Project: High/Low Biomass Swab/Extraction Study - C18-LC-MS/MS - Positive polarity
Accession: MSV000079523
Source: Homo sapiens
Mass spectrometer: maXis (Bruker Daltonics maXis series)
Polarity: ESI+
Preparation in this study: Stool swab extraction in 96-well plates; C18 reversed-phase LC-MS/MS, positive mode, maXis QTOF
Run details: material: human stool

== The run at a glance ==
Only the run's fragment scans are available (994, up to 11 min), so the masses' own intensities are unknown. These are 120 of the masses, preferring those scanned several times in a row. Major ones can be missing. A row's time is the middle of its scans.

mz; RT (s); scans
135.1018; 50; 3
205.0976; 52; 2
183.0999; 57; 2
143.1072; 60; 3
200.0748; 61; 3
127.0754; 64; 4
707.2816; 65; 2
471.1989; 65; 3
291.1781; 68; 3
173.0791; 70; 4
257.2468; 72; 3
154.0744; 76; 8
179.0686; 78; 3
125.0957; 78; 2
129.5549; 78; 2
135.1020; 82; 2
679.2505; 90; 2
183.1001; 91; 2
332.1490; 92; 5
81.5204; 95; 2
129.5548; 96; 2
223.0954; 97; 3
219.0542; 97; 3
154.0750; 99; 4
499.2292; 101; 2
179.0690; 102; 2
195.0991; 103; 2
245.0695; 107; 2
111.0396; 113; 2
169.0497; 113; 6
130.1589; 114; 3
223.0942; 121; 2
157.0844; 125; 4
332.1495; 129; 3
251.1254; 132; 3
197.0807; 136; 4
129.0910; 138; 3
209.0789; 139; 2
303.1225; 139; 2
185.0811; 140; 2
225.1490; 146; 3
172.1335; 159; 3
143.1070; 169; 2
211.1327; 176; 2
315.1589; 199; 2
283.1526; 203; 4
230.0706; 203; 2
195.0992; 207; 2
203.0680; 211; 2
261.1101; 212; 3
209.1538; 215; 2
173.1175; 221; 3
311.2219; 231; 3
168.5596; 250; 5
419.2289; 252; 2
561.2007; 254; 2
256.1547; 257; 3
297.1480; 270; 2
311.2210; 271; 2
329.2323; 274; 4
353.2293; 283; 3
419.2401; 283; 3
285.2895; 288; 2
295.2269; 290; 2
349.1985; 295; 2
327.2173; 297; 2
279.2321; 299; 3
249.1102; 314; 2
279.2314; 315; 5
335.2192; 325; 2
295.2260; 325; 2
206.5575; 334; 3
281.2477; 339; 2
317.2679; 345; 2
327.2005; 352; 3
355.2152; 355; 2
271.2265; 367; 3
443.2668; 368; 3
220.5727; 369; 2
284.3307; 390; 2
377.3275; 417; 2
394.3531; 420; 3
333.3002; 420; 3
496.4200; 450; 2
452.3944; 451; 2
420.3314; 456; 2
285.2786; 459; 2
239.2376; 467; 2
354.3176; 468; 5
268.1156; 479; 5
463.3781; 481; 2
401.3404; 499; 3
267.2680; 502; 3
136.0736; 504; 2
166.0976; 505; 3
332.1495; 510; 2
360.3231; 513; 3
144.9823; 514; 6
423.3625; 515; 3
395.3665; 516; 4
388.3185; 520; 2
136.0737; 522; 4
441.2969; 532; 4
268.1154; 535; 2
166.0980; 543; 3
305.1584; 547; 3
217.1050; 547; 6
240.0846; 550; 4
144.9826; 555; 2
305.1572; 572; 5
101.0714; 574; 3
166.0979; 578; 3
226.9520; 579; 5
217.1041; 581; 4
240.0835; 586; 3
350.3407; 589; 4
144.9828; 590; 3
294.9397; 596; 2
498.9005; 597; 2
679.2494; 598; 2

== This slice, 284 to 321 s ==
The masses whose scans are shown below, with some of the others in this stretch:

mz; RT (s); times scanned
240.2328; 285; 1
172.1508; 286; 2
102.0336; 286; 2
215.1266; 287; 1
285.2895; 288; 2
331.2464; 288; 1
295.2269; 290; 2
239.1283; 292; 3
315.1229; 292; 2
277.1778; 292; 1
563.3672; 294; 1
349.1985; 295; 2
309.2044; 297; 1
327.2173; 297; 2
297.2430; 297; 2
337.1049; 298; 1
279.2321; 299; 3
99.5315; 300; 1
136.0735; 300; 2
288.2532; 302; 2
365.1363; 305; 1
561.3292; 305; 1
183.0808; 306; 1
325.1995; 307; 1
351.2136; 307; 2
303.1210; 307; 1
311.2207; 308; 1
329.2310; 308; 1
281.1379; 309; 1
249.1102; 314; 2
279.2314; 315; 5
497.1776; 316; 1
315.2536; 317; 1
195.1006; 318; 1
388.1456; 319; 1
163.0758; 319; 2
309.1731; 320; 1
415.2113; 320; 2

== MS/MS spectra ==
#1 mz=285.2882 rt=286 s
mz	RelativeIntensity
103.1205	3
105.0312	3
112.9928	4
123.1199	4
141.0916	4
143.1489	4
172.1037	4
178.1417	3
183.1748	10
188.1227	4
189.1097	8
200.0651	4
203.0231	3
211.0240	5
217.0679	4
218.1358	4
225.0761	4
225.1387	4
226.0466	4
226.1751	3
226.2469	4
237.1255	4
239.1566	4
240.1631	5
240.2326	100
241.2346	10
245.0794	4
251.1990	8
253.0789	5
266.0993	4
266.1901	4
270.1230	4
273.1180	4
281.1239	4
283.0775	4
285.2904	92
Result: C17H37N2O+; most likely C17H36N2O as [M+H]+. No structure assigned. A better scan would help confirm this. (p = 0.71).
Possible structures for C17H36N2O [M+H]+ (probability): N-[3-(Dimethylamino)propyl]dodecanamide, CCCCCCCCCCCC(=O)NCCCN(C)C 0.08; N-[3-(ethylamino)propyl]dodecanamide, CCCCCCCCCCCC(=O)NCCCNCC 0.05; N-[2-(dimethylamino)ethyl]tridecanamide, CCCCCCCCCCCCC(=O)NCCN(C)C 0.05; other 0.82
Annotated peaks: 183.1748 C12H23O+; 240.2326 C15H30NO+ (C2H7N lost); 285.2904 precursor

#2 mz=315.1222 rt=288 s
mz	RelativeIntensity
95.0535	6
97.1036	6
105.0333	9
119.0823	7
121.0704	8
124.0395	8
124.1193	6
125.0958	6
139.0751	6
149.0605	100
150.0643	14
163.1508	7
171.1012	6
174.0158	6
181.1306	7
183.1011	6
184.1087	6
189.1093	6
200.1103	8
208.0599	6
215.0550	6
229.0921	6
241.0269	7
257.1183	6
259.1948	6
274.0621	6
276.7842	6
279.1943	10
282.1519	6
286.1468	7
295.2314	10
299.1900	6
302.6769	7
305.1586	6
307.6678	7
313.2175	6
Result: C18H19O5+; most likely C18H18O5 as [M+H]+. No structure assigned. A better scan would help confirm this. (p = 0.72).
Possible structures for C18H18O5 [M+H]+ (probability): Diethylene glycol dibenzoate, O=C(OCCOCCOC(=O)c1ccccc1)c1ccccc1 0.15; other 0.85
Annotated peaks: 105.0333 C7H5O+; 125.0958 C8H13O+; 139.0751 C8H11O2+; 149.0605 C9H9O2+; 183.1011 C10H15O3+; 257.1183 C16H17O3+ (C2H2O2 lost)

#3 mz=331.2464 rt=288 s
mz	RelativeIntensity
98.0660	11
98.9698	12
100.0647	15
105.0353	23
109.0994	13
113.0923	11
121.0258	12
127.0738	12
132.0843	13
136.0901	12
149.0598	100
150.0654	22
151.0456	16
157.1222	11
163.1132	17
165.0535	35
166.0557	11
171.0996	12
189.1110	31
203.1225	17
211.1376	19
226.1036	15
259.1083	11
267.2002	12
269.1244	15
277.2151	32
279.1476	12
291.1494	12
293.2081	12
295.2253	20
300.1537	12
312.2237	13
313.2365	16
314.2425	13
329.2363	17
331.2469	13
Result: Ion formula probably C18H35O5+. A better scan would help confirm this. Some main peaks are unassigned, so the spectrum may be mixed.

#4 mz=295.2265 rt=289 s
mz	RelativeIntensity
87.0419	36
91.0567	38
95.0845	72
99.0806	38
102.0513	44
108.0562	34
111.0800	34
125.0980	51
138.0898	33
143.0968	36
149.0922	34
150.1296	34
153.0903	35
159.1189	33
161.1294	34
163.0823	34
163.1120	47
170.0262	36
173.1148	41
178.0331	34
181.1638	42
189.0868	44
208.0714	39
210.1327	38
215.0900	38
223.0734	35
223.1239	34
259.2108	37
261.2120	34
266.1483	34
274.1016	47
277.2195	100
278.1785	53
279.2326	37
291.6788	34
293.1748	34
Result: Ion formula probably C18H31O3+. Some main peaks are unassigned, so the spectrum may be mixed.

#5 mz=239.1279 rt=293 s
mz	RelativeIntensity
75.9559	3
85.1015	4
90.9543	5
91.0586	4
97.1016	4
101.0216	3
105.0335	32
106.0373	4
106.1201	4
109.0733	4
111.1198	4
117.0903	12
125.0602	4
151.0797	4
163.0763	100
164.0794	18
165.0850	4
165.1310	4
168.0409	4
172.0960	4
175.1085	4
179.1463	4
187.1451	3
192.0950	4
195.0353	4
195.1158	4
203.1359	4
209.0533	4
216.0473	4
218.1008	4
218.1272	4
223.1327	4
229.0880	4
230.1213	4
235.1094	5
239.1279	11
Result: C13H19O4+; most likely C13H18O4 as [M+H]+. No structure assigned. A better scan would help confirm this. (p = 0.88).
Possible structures for C13H18O4 [M+H]+ (probability): 1-(2-hydroxypropoxy)propan-2-yl benzoate, CC(O)COCC(C)OC(=O)c1ccccc1 0.31; 1-(1-hydroxypropan-2-yloxy)propan-2-yl benzoate, CC(CO)OCC(C)OC(=O)c1ccccc1 0.10; other 0.59
Annotated peaks: 85.1015 C6H13+; 97.1016 C7H13+; 105.0335 C7H5O+; 117.0903 C6H13O2+; 163.0763 C10H11O2+ (C3H8O2 lost); 239.1279 precursor

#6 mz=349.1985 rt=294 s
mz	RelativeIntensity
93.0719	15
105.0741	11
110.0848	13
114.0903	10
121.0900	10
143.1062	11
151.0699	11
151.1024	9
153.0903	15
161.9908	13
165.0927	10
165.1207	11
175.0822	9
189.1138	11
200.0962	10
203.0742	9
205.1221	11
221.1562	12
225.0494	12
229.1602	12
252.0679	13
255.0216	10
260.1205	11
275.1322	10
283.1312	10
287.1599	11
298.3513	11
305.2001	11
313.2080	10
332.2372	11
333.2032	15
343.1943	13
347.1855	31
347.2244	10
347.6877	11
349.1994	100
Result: Ion formula probably C18H30NaO5+. This ion alone may not settle the call.

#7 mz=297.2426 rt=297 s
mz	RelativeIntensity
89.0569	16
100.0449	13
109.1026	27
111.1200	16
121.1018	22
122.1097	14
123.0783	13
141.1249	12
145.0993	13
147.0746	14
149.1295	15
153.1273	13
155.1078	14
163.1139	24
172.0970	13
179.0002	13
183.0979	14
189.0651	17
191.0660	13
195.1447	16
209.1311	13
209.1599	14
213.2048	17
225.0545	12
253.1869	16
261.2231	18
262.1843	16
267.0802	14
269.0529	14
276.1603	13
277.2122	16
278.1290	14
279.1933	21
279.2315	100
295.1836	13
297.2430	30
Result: Ion formula probably C18H33O3+. Some main peaks are unassigned, so the spectrum may be mixed.

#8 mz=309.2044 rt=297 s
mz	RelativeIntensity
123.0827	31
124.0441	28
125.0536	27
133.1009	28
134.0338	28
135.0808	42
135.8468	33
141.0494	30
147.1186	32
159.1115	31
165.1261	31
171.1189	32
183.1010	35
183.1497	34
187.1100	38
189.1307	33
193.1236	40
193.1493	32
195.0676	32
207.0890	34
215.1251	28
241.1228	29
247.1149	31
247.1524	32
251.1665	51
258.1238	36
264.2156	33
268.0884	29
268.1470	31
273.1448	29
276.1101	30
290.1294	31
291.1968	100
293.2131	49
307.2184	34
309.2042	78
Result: Ion formula probably C18H29O4+. A better scan would help confirm this. Some main peaks are unassigned, so the spectrum may be mixed.

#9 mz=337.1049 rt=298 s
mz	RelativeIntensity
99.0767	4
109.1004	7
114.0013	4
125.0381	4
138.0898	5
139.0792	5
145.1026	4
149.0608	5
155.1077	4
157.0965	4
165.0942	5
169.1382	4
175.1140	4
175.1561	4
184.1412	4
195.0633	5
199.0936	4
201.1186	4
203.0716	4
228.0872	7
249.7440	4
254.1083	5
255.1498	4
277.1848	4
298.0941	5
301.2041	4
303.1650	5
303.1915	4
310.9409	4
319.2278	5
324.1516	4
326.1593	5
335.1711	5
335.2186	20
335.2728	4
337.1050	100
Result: Ion formula probably C18H18NaO5+. This ion alone may not settle the call.

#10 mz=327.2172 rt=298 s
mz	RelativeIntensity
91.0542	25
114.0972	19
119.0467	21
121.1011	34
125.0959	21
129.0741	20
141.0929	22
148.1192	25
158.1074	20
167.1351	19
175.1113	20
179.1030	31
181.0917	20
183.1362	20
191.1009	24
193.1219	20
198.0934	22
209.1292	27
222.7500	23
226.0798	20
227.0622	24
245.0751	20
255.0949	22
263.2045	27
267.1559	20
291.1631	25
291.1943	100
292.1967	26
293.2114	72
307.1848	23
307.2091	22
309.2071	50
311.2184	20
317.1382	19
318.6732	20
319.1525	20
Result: Ion formula probably C18H31O5+. Some main peaks are unassigned, so the spectrum may be mixed.

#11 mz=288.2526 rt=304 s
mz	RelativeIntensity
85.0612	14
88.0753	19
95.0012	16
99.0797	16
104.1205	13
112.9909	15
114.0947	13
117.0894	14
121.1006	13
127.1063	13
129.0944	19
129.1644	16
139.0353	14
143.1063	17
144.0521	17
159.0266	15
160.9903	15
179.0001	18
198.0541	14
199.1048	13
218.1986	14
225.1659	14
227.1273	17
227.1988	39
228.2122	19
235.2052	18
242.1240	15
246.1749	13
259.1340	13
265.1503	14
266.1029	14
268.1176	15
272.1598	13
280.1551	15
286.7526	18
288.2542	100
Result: Ion formula probably C16H34NO3+. A better scan would help confirm this. Some main peaks are unassigned, so the spectrum may be mixed.

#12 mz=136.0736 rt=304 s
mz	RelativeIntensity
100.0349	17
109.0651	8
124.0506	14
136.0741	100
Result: Ion formula probably C6H11NNaO+. A better scan would help confirm this.

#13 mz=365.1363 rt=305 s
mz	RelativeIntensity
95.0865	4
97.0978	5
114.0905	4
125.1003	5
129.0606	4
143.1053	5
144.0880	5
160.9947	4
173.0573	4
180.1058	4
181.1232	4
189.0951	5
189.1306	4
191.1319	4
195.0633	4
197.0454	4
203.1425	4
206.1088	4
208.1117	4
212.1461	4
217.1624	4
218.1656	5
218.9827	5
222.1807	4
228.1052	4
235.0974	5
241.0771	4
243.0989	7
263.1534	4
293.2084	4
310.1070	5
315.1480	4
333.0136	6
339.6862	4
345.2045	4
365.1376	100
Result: Ion formula probably C20H22NaO5+. This ion alone may not settle the call.

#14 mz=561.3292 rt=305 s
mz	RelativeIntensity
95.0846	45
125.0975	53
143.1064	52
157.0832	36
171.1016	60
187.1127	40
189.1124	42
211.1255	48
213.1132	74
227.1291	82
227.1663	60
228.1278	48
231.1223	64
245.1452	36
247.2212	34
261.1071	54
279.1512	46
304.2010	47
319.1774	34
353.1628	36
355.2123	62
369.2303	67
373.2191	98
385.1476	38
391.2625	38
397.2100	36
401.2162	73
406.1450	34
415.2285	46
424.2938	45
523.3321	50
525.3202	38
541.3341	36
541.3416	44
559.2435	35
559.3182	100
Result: Ion formula C28H49O11+; adduct and structure open. A better scan would help confirm this. (p = 0.91).
Annotated peaks: 95.0846 C7H11+; 125.0975 C8H13O+; 143.1064 C8H15O2+; 171.1016 C9H15O3+; 187.1127 C13H15O+; 189.1124 C9H17O4+; 213.1132 C11H17O4+; 227.1291 C12H19O4+; 227.1663 C13H23O3+; 231.1223 C11H19O5+; 319.1774 C15H27O7+; 355.2123 C19H31O6+; 369.2303 C20H33O6+; 373.2191 C19H33O7+; 397.2100 C17H33O10+; 401.2162 C20H33O8+

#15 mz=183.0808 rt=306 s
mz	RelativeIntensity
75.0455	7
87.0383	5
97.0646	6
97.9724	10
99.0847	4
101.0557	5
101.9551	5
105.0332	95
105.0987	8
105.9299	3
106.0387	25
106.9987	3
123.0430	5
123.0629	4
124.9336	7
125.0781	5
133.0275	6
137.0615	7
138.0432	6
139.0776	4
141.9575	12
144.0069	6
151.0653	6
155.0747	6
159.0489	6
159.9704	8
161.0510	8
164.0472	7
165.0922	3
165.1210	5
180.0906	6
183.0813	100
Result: [M+H]+ of C13H10O; best candidate, uncertain: Benzophenone, O=C(c1ccccc1)c1ccccc1. (p = 0.56).
Possible structures for C13H10O [M+H]+ (probability): Benzophenone, O=C(c1ccccc1)c1ccccc1 0.56; Atractylodin, CC=CC#CC#CC=Cc1ccco1 0.04; other 0.40
Annotated peaks: 105.0332 C7H5O+ (C6H6 lost); 183.0813 precursor

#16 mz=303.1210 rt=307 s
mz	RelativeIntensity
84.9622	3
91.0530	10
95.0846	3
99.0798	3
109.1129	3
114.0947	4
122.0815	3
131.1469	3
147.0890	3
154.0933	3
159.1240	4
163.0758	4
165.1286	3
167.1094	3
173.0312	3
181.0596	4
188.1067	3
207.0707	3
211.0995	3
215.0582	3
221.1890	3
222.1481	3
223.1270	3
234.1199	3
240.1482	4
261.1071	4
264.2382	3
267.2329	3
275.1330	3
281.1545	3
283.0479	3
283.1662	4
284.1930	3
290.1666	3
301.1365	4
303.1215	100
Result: Ion formula probably C15H20NaO5+. This ion alone may not settle the call.

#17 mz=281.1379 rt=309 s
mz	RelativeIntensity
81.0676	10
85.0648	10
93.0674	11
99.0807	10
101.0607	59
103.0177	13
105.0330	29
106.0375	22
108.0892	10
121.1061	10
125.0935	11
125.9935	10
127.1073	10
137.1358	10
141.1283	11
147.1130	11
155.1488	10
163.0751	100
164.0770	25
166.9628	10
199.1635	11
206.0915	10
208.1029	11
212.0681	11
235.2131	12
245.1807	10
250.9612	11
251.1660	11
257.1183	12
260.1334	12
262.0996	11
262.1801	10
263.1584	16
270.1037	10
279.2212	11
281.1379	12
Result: C15H21O5+; most likely C15H20O5 as [M+H]+. No structure assigned. Some main peaks are unassigned, so the spectrum may be mixed.

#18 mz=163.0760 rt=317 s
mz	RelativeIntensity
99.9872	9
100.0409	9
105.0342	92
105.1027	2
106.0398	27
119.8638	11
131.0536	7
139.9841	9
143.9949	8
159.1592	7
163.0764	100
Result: Ion formula C10H11O2+; adduct and structure open. May be an in-source fragment. (p = 0.98).
Annotated peaks: 105.0342 C7H5O+ (C3H6O lost); 163.0764 precursor

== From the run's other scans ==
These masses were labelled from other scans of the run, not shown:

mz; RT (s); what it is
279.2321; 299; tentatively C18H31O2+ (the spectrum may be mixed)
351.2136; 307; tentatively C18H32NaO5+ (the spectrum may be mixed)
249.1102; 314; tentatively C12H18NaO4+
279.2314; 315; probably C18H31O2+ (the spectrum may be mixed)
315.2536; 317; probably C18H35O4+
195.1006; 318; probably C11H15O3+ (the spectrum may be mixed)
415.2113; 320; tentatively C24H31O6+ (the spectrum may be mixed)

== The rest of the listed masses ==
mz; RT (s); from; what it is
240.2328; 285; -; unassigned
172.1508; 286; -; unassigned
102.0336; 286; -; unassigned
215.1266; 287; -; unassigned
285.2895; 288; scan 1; probably C17H36N2O [M+H]+
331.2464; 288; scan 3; tentatively C18H35O5+ (the spectrum may be mixed)
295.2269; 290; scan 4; tentatively C18H31O3+ (the spectrum may be mixed)
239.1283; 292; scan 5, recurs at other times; probably C13H18O4 [M+H]+ (perhaps background, or a peak's tail)
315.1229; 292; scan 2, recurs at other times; probably C18H18O5 [M+H]+ (perhaps background, or a peak's tail)
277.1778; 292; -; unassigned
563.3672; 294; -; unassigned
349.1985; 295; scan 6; tentatively C18H30NaO5+
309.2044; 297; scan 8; tentatively C18H29O4+ (the spectrum may be mixed)
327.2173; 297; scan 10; tentatively C18H31O5+ (the spectrum may be mixed)
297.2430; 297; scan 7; tentatively C18H33O3+ (the spectrum may be mixed)
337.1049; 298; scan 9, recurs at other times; tentatively C18H18NaO5+ (perhaps background, or a peak's tail)
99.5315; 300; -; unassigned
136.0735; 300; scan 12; tentatively C6H11NNaO+
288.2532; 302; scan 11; tentatively C16H34NO3+ (the spectrum may be mixed)
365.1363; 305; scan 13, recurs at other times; tentatively C20H22NaO5+ (perhaps background, or a peak's tail)
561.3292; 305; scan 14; probably C28H49O11+
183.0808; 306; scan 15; tentatively Benzophenone, C13H10O [M+H]+, usually a lab contaminant
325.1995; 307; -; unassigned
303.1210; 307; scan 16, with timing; probably [M+Na]+ of the molecule that gives 281.1379 (C15H20O5)
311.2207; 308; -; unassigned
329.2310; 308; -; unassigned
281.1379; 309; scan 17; probably C15H20O5 [M+H]+ (the spectrum may be mixed)
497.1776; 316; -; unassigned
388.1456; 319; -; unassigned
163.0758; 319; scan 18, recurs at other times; C10H11O2+ (perhaps background, or a peak's tail)
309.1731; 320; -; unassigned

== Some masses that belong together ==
- At 309 s, 2 masses probably come from one molecule, C15H20O5: 281.1379 [M+H]+ and 303.1210 [M+Na]+.